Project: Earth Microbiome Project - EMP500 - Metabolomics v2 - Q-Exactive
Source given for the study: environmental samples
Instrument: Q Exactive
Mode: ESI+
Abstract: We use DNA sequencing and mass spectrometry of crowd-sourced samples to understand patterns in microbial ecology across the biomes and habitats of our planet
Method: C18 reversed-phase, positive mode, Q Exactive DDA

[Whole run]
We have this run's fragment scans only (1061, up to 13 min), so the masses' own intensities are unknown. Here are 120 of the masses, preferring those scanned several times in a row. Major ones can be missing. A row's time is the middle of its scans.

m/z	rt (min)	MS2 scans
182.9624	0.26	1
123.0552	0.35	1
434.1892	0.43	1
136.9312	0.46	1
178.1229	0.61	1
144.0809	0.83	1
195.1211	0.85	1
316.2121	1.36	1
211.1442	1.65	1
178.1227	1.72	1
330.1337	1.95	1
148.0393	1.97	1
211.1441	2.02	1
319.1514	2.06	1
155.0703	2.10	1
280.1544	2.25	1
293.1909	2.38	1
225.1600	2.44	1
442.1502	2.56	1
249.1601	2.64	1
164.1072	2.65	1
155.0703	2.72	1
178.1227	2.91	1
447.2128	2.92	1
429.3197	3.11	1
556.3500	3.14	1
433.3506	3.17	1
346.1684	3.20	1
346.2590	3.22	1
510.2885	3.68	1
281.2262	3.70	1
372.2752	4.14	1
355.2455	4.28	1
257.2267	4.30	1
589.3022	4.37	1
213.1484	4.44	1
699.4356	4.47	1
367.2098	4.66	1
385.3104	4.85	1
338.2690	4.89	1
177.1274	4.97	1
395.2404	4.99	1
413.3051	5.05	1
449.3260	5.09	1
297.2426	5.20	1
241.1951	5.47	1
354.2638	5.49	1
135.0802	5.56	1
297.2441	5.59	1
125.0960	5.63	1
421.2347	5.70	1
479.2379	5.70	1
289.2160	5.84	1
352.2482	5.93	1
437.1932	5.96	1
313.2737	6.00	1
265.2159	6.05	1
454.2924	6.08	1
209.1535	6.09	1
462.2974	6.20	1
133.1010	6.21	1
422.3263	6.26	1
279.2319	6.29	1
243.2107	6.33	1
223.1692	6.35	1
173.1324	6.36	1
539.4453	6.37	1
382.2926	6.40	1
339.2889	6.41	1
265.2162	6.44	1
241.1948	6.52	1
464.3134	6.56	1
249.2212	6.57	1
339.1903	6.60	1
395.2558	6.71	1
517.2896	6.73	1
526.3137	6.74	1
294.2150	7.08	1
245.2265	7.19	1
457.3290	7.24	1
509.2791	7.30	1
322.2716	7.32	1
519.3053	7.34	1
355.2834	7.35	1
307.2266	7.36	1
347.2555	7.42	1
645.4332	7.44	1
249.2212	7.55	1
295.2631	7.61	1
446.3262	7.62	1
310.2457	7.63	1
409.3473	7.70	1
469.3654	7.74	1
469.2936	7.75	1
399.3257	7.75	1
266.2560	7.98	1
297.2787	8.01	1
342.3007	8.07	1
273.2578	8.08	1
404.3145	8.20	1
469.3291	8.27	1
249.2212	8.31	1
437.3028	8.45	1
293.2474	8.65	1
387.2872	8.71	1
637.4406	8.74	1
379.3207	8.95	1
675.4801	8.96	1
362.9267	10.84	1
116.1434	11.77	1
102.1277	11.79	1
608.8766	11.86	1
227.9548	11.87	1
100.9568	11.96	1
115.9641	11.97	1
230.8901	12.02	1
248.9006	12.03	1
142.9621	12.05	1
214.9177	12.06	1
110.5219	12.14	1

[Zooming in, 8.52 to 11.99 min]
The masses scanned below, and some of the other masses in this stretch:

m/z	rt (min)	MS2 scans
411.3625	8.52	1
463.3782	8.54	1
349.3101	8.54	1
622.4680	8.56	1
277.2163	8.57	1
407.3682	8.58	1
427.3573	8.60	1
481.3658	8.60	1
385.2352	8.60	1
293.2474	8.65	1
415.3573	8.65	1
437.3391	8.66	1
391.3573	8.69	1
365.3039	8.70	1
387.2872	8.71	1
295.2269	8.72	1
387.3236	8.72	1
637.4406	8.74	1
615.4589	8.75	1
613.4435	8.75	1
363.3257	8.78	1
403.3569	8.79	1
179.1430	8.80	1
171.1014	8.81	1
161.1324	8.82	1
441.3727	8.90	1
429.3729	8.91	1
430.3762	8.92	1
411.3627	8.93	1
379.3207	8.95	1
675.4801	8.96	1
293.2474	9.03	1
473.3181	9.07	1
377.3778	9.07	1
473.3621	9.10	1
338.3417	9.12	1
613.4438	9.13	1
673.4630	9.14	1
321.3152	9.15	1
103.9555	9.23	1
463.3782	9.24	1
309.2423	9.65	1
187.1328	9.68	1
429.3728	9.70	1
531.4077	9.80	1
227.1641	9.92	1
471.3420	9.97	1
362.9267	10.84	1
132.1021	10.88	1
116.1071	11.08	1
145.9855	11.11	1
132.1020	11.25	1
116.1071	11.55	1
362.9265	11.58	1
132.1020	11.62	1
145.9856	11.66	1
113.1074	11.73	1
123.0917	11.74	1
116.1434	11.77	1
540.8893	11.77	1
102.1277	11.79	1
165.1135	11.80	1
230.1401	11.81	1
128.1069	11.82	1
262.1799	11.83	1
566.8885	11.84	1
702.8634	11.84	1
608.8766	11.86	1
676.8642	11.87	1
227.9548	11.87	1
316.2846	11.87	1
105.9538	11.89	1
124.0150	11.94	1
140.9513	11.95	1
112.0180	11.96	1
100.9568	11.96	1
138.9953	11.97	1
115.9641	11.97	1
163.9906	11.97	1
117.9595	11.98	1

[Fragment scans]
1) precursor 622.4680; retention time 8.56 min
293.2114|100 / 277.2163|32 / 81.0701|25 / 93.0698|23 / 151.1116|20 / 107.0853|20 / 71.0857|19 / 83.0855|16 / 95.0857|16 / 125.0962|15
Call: C36H64NO7+; most likely C36H60O7 as [M+NH4]+. No structure assigned. (p = 0.93).
Peak formulas, by exact mass:
- 71.0857 = C5H11+
- 81.0701 = C6H9+
- 83.0855 = C6H11+
- 93.0698 = C7H9+
- 95.0857 = C7H11+
- 107.0853 = C8H11+
- 125.0962 = C8H13O+
- 151.1116 = C10H15O+
- 277.2163 = C18H29O2+
- 293.2114 = C18H29O3+

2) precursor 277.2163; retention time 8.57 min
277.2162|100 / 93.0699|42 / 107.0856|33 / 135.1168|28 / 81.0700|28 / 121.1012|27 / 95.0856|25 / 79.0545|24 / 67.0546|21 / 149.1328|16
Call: Composition C18H29O2+; not identified further. (p = 1.00).
Peak formulas, by exact mass:
- 67.0546 = C5H7+
- 79.0545 = C6H7+ loss of C12H22O2
- 81.0700 = C6H9+ loss of C12H20O2
- 93.0699 = C7H9+ loss of C11H20O2
- 95.0856 = C7H11+ loss of C11H18O2
- 107.0856 = C8H11+ loss of C10H18O2
- 135.1168 = C10H15+ loss of C8H14O2
- 149.1328 = C11H17+ loss of C7H12O2
- 277.2162 = precursor

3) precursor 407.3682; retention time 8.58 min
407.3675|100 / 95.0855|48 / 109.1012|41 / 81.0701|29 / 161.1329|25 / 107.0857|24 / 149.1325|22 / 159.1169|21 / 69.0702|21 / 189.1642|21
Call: Composition C30H47+; not identified further. (p = 0.97).
Peak formulas, by exact mass:
- 69.0702 = C5H9+
- 81.0701 = C6H9+
- 95.0855 = C7H11+
- 107.0857 = C8H11+
- 109.1012 = C8H13+
- 149.1325 = C11H17+
- 159.1169 = C12H15+
- 161.1329 = C12H17+
- 189.1642 = C14H21+
- 407.3675 = precursor

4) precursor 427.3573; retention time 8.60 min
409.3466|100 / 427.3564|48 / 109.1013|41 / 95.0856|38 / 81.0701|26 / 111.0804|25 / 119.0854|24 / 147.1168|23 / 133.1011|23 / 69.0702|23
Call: Composition C29H47O2+; not identified further. (p = 0.99). Class: Steroids and steroid derivatives.
Peak formulas, by exact mass:
- 69.0702 = C5H9+
- 81.0701 = C6H9+
- 95.0856 = C7H11+
- 109.1013 = C8H13+
- 111.0804 = C7H11O+
- 119.0854 = C9H11+
- 133.1011 = C10H13+
- 147.1168 = C11H15+
- 409.3466 = C29H45O+ loss of H2O
- 427.3564 = precursor

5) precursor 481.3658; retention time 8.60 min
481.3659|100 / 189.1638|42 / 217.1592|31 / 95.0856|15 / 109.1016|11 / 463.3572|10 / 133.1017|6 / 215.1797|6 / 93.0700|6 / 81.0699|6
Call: Fragments with one fitting formula: 109.1016 C8H13+, 95.0856 C7H11+, 93.0700 C7H9+, 81.0699 C6H9+. Tentative formulas, best first: C30H50NaO3+, score 0.30. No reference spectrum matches.

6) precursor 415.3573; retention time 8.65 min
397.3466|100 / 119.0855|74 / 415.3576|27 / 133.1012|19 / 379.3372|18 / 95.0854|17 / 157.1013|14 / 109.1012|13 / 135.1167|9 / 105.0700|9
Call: C28H47O2+; most likely C28H46O2 as [M+H]+. No structure assigned. (p = 0.82).
Structure candidates for C28H46O2 [M+H]+, most likely first:
- C=C1C(=CC=C2CCCC3(C)C2CCC3C(C)CCC(C)C(C)C)CC(O)CC1O, p=0.23
- CC(C)CCCC(C)C1CC(=O)C2=C3C(C)CC4CC(O)CCC4(C)C3CCC21C, p=0.04
- not listed, p=0.73
Peak formulas, by exact mass:
- 95.0854 = C7H11+
- 105.0700 = C8H9+
- 109.1012 = C8H13+
- 119.0855 = C9H11+
- 133.1012 = C10H13+
- 135.1167 = C10H15+
- 157.1013 = C12H13+
- 397.3466 = C28H45O+ loss of H2O
- 415.3576 = precursor

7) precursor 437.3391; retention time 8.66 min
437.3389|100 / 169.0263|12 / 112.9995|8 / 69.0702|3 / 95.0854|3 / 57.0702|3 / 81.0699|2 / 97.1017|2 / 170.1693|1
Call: Appears at about the same time as scan 6, and together they fit one molecule, C28H46O2, as [M+H]+ there and [M+Na]+ here. That would make the ion C28H46NaO2+.
Peak formulas, by exact mass:
- 57.0702 = C4H9+
- 69.0702 = C5H9+
- 81.0699 = C6H9+
- 95.0854 = C7H11+
- 97.1017 = C7H13+
- 169.0263 = C9H6NaO2+
- 437.3389 = precursor

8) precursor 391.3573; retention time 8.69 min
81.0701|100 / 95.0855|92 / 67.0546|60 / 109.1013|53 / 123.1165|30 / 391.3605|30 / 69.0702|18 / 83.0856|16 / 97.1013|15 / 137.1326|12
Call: Composition C26H47O2+; not identified further. (p = 0.98).
Peak formulas, by exact mass:
- 67.0546 = C5H7+
- 69.0702 = C5H9+
- 81.0701 = C6H9+
- 83.0856 = C6H11+
- 95.0855 = C7H11+
- 97.1013 = C7H13+
- 109.1013 = C8H13+
- 123.1165 = C9H15+
- 137.1326 = C10H17+
- 391.3605 = precursor

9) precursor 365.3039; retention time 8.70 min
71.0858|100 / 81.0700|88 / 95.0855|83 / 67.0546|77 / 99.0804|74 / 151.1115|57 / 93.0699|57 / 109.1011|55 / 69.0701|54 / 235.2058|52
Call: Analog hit: FA 18:1;O2 | [M+H-H2O]+ | delta +68.0626 | +C5H8. Ion formula C23H41O3+. The formula is firmer than the structure.
Peak formulas, by exact mass:
- 67.0546 = C5H7+
- 69.0701 = C5H9+
- 71.0858 = C5H11+
- 81.0700 = C6H9+
- 93.0699 = C7H9+
- 95.0855 = C7H11+
- 99.0804 = C6H11O+
- 109.1011 = C8H13+
- 151.1115 = C10H15O+
- 235.2058 = C16H27O+ loss of C7H14O2

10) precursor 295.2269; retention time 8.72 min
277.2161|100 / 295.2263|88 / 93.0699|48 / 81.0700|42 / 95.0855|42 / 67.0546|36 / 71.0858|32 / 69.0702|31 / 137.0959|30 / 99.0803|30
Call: Composition C18H31O3+; not identified further. (p = 1.00).
Peak formulas, by exact mass:
- 67.0546 = C5H7+
- 69.0702 = C5H9+
- 71.0858 = C5H11+
- 81.0700 = C6H9+
- 93.0699 = C7H9+
- 95.0855 = C7H11+
- 99.0803 = C6H11O+ loss of C12H20O2
- 137.0959 = C9H13O+ loss of C9H18O2
- 277.2161 = C18H29O2+ loss of H2O
- 295.2263 = precursor

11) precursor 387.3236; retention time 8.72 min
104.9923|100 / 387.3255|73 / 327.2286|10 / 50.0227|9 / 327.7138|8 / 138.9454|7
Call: Composition C24H44NaO2+; not identified further. Another ion of the same compound would help confirm this.

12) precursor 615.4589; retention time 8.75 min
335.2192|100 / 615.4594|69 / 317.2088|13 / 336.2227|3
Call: Composition C36H64NaO6+; not identified further. (p = 0.96). Class: Fatty Acyls.
Peak formulas, by exact mass:
- 317.2088 = C18H30NaO3+
- 335.2192 = C18H32NaO4+
- 615.4594 = precursor

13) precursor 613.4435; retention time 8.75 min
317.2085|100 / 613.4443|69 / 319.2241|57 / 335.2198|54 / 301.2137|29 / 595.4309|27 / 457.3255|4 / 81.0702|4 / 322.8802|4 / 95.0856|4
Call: C36H62NaO6+; most likely C36H62O6 as [M+Na]+. No structure assigned. (p = 0.94). Class: Fatty Acyls.
Peak formulas, by exact mass:
- 81.0702 = C6H9+
- 301.2137 = C18H30NaO2+
- 317.2085 = C18H30NaO3+
- 319.2241 = C18H32NaO3+
- 335.2198 = C18H32NaO4+
- 613.4443 = precursor

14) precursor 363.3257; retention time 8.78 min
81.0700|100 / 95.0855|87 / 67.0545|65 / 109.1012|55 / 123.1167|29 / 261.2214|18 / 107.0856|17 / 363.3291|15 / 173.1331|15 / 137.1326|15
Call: Tentatively the lipid FA 24:2;O (C24H44O3, [M+H-H2O]+). (p = 0.84).
Peak formulas, by exact mass:
- 67.0545 = C5H7+
- 81.0700 = C6H9+
- 95.0855 = C7H11+
- 107.0856 = C8H11+
- 109.1012 = C8H13+
- 123.1167 = C9H15+
- 137.1326 = C10H17+
- 173.1331 = C13H17+
- 261.2214 = C18H29O+ loss of C6H14O
- 363.3291 = precursor

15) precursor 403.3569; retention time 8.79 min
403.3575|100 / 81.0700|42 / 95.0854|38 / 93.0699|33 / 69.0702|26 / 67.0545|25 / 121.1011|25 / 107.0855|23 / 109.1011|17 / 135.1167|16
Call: Composition C27H47O2+; not identified further. (p = 1.00).
Peak formulas, by exact mass:
- 67.0545 = C5H7+
- 69.0702 = C5H9+
- 81.0700 = C6H9+
- 93.0699 = C7H9+
- 95.0854 = C7H11+
- 107.0855 = C8H11+
- 109.1011 = C8H13+
- 135.1167 = C10H15+
- 403.3575 = precursor

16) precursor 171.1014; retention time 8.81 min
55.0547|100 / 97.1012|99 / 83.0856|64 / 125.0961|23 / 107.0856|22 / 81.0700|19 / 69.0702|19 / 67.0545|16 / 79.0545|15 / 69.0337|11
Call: Composition C9H15O3+; not identified further. (p = 1.00). Class: Lactones.
Peak formulas, by exact mass:
- 55.0547 = C4H7+ loss of C5H8O3
- 67.0545 = C5H7+ loss of C4H8O3
- 69.0337 = C4H5O+ loss of C5H10O2
- 69.0702 = C5H9+ loss of C4H6O3
- 79.0545 = C6H7+ loss of C3H8O3
- 81.0700 = C6H9+ loss of C3H6O3
- 83.0856 = C6H11+ loss of C3H4O3
- 97.1012 = C7H13+ loss of C2H2O3
- 107.0856 = C8H11+ loss of CH2O2 + H2O
- 125.0961 = C8H13O+ loss of CH2O2

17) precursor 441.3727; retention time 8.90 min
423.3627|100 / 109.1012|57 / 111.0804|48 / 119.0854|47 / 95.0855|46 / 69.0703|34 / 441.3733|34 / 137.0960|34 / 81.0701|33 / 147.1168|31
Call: Composition C30H49O2+; not identified further. (p = 1.00). Class: Steroids and steroid derivatives.
Peak formulas, by exact mass:
- 69.0703 = C5H9+
- 81.0701 = C6H9+
- 95.0855 = C7H11+
- 109.1012 = C8H13+
- 111.0804 = C7H11O+
- 119.0854 = C9H11+
- 137.0960 = C9H13O+
- 147.1168 = C11H15+
- 423.3627 = C30H47O+ loss of H2O
- 441.3733 = precursor

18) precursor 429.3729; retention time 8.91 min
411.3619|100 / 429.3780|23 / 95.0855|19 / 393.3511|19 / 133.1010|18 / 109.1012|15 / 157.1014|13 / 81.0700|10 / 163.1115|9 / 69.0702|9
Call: C29H49O2+; most likely C29H48O2 as [M+H]+. No structure assigned. (p = 0.75). Class: Steroids and steroid derivatives.
Structure candidates for C29H48O2 [M+H]+, most likely first:
- 6alpha-hydroxystigmast-4-en-3-one, CCC(CCC(C)C1CCC2C3CC(O)C4=CC(=O)CCC4(C)C3CCC12C)C(C)C, p=0.06
- CCC(CCC(C)C1CCC2C3C(=O)C=C4CC(O)CCC4(C)C3CCC12C)C(C)C, p=0.06
- not listed, p=0.88
Peak formulas, by exact mass:
- 69.0702 = C5H9+
- 81.0700 = C6H9+
- 95.0855 = C7H11+
- 109.1012 = C8H13+
- 133.1010 = C10H13+
- 157.1014 = C12H13+
- 163.1115 = C11H15O+
- 393.3511 = C29H45+ loss of 2 H2O
- 411.3619 = C29H47O+ loss of H2O

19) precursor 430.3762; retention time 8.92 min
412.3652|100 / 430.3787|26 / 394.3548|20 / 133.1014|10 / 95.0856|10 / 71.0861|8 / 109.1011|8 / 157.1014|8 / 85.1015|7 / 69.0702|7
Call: Tentative composition C29H49O2+. What was isolated is the M+1 isotope of that ion.

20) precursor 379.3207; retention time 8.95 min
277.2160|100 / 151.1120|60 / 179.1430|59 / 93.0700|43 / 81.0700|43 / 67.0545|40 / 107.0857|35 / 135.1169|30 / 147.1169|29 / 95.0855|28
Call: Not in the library, but it fragments like FA 18:3;O offset by +84.0939 = +C6H12. Formula C24H42O3, [M+H]+. Likely change: C6H12 more (longer chain). The scaffold is a hypothesis.
Peak formulas, by exact mass:
- 67.0545 = C5H7+
- 81.0700 = C6H9+
- 93.0700 = C7H9+
- 95.0855 = C7H11+
- 107.0857 = C8H11+
- 135.1169 = C10H15+
- 147.1169 = C11H15+
- 151.1120 = C10H15O+
- 179.1430 = C12H19O+
- 277.2160 = C18H29O2+ loss of C6H14O

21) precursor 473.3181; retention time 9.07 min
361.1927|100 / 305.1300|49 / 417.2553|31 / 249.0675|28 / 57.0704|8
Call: C29H46O3P+; most likely C29H45O3P as [M+H]+. No structure assigned. (p = 0.92). Class: Benzene and substituted derivatives.
Structure candidates for C29H45O3P [M+H]+, most likely first:
- CC(C)(C)c1ccc(OP(C)(=O)Oc2ccc(C(C)(C)C)cc2C(C)(C)C)c(C(C)(C)C)c1, p=0.25
- bis(2,4-ditert-butylphenyl) methyl phosphite, COP(Oc1ccc(C(C)(C)C)cc1C(C)(C)C)Oc1ccc(C(C)(C)C)cc1C(C)(C)C, p=0.14
- Cc1cc(C(C)(C)C)c(OP(O)Oc2ccc(C(C)(C)C)cc2C(C)(C)C)c(C(C)(C)C)c1, p=0.11
- not listed, p=0.50
Peak formulas, by exact mass:
- 57.0704 = C4H9+
- 249.0675 = C13H14O3P+
- 305.1300 = C17H22O3P+ loss of C12H24
- 361.1927 = C21H30O3P+ loss of C8H16
- 417.2553 = C25H38O3P+ loss of C4H8

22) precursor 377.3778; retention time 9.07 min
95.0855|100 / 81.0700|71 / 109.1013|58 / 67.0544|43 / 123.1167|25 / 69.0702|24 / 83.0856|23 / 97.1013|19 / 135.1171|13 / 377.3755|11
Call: The ion is best explained as C26H49O+.
Peak formulas, by exact mass:
- 67.0544 = C5H7+
- 69.0702 = C5H9+
- 81.0700 = C6H9+
- 83.0856 = C6H11+
- 95.0855 = C7H11+
- 97.1013 = C7H13+
- 109.1013 = C8H13+
- 123.1167 = C9H15+
- 135.1171 = C10H15+
- 377.3755 = precursor

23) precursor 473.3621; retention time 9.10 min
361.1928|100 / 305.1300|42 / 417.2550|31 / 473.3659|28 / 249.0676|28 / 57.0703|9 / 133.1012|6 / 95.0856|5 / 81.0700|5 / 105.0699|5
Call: Fragments with one fitting formula: 133.1012 C10H13+, 95.0856 C7H11+, 81.0700 C6H9+, 57.0703 C4H9+. No confident formula. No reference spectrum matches.

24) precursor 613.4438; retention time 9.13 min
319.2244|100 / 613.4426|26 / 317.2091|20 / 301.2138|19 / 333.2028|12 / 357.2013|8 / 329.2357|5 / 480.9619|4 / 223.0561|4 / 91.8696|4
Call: Tentative composition C36H62NaO6+. This scan alone may not settle the call. (p = 0.73).
Peak formulas, by exact mass:
- 301.2138 = C18H30NaO2+
- 317.2091 = C18H30NaO3+
- 319.2244 = C18H32NaO3+
- 333.2028 = C18H30NaO4+
- 613.4426 = precursor

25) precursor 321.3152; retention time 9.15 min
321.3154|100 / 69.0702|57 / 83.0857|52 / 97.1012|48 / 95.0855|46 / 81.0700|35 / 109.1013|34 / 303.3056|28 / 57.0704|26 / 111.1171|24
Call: Composition C22H41O+; not identified further. (p = 1.00). Class: Fatty Acyls.
Peak formulas, by exact mass:
- 57.0704 = C4H9+
- 69.0702 = C5H9+
- 81.0700 = C6H9+
- 83.0857 = C6H11+
- 95.0855 = C7H11+
- 97.1012 = C7H13+
- 109.1013 = C8H13+
- 111.1171 = C8H15+
- 321.3154 = precursor

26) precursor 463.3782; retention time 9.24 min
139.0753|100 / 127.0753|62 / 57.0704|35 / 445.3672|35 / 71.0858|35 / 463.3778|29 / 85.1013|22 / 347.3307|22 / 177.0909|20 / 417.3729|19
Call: Composition C29H51O4+; not identified further. (p = 0.98).
Peak formulas, by exact mass:
- 57.0704 = C4H9+
- 71.0858 = C5H11+
- 85.1013 = C6H13+
- 127.0753 = C7H11O2+
- 139.0753 = C8H11O2+
- 177.0909 = C11H13O2+
- 347.3307 = C24H43O+ loss of C5H8O3
- 417.3729 = C28H49O2+ loss of CH2O2
- 445.3672 = C29H49O3+ loss of H2O
- 463.3778 = precursor

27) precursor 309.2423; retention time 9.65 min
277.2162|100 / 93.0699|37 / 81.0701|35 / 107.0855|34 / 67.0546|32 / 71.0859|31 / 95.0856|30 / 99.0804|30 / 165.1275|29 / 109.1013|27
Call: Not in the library, but it fragments like FA 18:3;O offset by +14.0157 = +CH2. Ion C19H33O3+, neutral C19H32O3. Probably one more CH2 (methylated form or homolog); the site is not known. The formula is firmer than the structure.
Peak formulas, by exact mass:
- 67.0546 = C5H7+
- 71.0859 = C5H11+
- 81.0701 = C6H9+
- 93.0699 = C7H9+
- 95.0856 = C7H11+
- 99.0804 = C6H11O+
- 107.0855 = C8H11+
- 109.1013 = C8H13+
- 165.1275 = C11H17O+ loss of C8H16O2
- 277.2162 = C18H29O2+ loss of CH4O

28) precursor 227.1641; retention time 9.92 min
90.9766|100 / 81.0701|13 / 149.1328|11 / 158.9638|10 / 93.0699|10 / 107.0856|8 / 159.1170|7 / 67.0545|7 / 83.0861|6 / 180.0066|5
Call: Composition C13H23O3+; not identified further. Some main peaks are unassigned, so the spectrum may be mixed.

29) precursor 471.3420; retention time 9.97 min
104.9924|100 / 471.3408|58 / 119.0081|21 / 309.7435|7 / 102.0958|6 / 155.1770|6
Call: Tentative formulas, best first: C27H52O2PS+, score 0.13. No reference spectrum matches.

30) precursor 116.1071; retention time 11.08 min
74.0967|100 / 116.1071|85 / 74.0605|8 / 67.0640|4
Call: Composition C6H14NO+; not identified further. (p = 0.99). Class: Carboxylic acids and derivatives.
Peak formulas, by exact mass:
- 74.0605 = C3H8NO+ loss of C3H6
- 74.0967 = C4H12N+ loss of C2H2O
- 116.1071 = precursor

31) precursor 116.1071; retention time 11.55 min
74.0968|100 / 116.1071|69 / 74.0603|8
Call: Composition C6H14NO+; not identified further. (p = 1.00). Class: Carboxylic acids and derivatives.
Peak formulas, by exact mass:
- 74.0603 = C3H8NO+ loss of C3H6
- 74.0968 = C4H12N+ loss of C2H2O
- 116.1071 = precursor

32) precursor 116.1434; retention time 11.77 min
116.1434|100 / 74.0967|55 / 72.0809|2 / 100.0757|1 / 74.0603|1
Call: C7H18N+; most likely C7H17N as [M+H]+. No structure assigned. (p = 0.96).
Peak formulas, by exact mass:
- 74.0967 = C4H12N+ loss of C3H6
- 116.1434 = precursor

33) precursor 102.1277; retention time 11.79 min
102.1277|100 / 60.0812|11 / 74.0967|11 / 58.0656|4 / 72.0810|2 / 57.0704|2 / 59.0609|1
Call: Composition C6H16N+; not identified further. (p = 1.00). Class: Organonitrogen compounds.
Peak formulas, by exact mass:
- 57.0704 = C4H9+ loss of C2H7N
- 58.0656 = C3H8N+ loss of C3H8
- 60.0812 = C3H10N+ loss of C3H6
- 72.0810 = C4H10N+ loss of C2H6
- 74.0967 = C4H12N+ loss of C2H4
- 102.1277 = precursor

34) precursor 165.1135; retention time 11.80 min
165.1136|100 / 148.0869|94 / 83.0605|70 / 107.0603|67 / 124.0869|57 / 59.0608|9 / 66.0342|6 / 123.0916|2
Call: Composition C8H13N4+; not identified further. (p = 1.00).
Peak formulas, by exact mass:
- 59.0608 = C2H7N2+ loss of C6H6N2
- 66.0342 = C4H4N+ loss of C4H9N3
- 83.0605 = C4H7N2+ loss of C4H6N2
- 107.0603 = C6H7N2+ loss of C2H6N2
- 124.0869 = C6H10N3+ loss of C2H3N
- 148.0869 = C8H10N3+ loss of NH3
- 165.1136 = precursor

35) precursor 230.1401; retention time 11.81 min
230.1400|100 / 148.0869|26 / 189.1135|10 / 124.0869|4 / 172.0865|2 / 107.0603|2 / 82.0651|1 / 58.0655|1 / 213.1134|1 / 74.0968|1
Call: Composition C12H16N5+; not identified further. (p = 1.00). Class: Diazines.
Peak formulas, by exact mass:
- 58.0655 = C3H8N+ loss of C9H8N4
- 74.0968 = C4H12N+ loss of C8H4N4
- 82.0651 = C5H8N+ loss of C7H8N4
- 107.0603 = C6H7N2+ loss of C6H9N3
- 124.0869 = C6H10N3+ loss of C6H6N2
- 148.0869 = C8H10N3+ loss of C4H6N2
- 172.0865 = C10H10N3+ loss of C2H6N2
- 189.1135 = C10H13N4+ loss of C2H3N
- 213.1134 = C12H13N4+ loss of NH3
- 230.1400 = precursor

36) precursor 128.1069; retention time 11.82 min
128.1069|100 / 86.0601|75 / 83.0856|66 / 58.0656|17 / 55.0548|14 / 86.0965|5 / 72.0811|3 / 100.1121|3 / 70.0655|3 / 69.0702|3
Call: C7H14NO+; most likely C7H13NO as [M+H]+. No structure assigned. (p = 0.92).
Peak formulas, by exact mass:
- 55.0548 = C4H7+ loss of C3H7NO
- 58.0656 = C3H8N+ loss of C4H6O
- 72.0811 = C4H10N+ loss of C3H4O
- 83.0856 = C6H11+ loss of CH3NO
- 86.0601 = C4H8NO+ loss of C3H6
- 86.0965 = C5H12N+ loss of C2H2O
- 100.1121 = C6H14N+ loss of CO
- 128.1069 = precursor

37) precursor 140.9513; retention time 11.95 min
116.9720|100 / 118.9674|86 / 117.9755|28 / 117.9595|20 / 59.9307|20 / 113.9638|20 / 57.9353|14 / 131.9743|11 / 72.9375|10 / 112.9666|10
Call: Reads as inorganic or metal-containing ion. (p = 0.80)

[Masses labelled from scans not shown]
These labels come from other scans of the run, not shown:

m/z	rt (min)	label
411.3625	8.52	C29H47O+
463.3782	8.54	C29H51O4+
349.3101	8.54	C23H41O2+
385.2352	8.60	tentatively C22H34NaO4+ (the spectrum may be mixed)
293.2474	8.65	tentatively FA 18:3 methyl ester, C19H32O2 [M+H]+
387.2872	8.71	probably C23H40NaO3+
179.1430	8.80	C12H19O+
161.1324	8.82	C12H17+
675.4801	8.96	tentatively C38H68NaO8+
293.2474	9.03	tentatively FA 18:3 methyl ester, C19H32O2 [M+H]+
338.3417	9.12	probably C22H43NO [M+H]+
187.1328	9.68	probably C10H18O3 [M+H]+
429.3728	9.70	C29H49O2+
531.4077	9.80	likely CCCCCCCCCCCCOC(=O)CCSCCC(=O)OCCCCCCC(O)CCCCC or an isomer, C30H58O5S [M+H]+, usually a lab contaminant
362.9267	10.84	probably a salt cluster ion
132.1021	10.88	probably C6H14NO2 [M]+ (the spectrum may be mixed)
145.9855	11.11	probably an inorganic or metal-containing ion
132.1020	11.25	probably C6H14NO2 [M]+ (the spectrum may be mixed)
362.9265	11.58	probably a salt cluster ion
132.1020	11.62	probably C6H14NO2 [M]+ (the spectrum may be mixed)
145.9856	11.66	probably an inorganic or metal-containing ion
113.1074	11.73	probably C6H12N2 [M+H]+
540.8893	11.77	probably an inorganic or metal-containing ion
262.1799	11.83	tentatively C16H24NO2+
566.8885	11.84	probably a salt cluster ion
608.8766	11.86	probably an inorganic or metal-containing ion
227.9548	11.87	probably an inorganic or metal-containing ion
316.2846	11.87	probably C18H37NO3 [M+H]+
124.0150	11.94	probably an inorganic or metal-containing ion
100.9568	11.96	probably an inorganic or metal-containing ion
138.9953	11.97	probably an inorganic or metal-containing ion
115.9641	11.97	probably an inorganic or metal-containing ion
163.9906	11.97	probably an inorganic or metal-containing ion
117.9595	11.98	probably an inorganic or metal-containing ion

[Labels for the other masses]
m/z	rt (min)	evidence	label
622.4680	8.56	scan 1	probably C36H60O7 [M+NH4]+
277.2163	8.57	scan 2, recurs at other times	C18H29O2+ (perhaps background, or a peak's tail)
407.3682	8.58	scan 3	C30H47+
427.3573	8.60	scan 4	C29H47O2+
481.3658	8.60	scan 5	unlabelled
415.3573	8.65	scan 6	probably C28H46O2 [M+H]+
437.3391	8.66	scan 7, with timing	probably [M+Na]+ of the molecule that gives 415.3573 (C28H46O2)
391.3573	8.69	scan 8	C26H47O2+
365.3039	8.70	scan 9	C23H41O3+
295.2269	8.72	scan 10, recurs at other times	C18H31O3+ (perhaps background, or a peak's tail)
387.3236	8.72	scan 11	probably C24H44NaO2+
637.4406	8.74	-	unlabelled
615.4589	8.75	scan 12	C36H64NaO6+
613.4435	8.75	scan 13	probably C36H62O6 [M+Na]+
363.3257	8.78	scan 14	tentatively FA 24:2;O, C24H44O3 [M+H-H2O]+
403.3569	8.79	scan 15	C27H47O2+
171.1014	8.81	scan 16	C9H15O3+
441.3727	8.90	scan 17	C30H49O2+
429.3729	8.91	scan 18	probably C29H48O2 [M+H]+
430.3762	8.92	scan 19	perhaps an isotope peak of C29H49O2+
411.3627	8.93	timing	probably [M+H-H2O]+ of the molecule that gives 429.3729 (C29H48O2)
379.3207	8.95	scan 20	probably C24H42O3 [M+H]+
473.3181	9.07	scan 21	probably C29H45O3P [M+H]+
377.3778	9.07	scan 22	C26H49O+
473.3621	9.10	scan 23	unlabelled
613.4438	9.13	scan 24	tentatively C36H62NaO6+
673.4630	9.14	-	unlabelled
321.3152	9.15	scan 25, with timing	probably [M+H-NH3]+ of the molecule that gives 338.3417 (C22H43NO)
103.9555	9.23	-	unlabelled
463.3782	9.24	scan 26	C29H51O4+
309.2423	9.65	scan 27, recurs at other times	C19H33O3+ (perhaps background, or a peak's tail)
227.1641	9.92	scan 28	probably C13H23O3+ (the spectrum may be mixed)
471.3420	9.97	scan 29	unlabelled
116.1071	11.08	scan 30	C6H14NO+
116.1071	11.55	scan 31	C6H14NO+
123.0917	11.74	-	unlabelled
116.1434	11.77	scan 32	probably C7H17N [M+H]+
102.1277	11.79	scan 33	C6H16N+
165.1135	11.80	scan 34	C8H13N4+
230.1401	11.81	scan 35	C12H16N5+
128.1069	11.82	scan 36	probably C7H13NO [M+H]+
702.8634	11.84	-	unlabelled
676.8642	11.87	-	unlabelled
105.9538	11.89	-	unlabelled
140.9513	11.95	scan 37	probably an inorganic or metal-containing ion
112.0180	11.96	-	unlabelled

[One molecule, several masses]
- At 8.65 min, 2 masses probably come from one molecule, C28H46O2: 415.3573 [M+H]+ and 437.3391 [M+Na]+.
- At 8.91 min, 2 masses probably come from one molecule, C29H48O2: 429.3729 [M+H]+ and 411.3627 [M+H-H2O]+.
- At 9.12 min, 2 masses probably come from one molecule, C22H43NO: 338.3417 [M+H]+ and 321.3152 [M+H-NH3]+.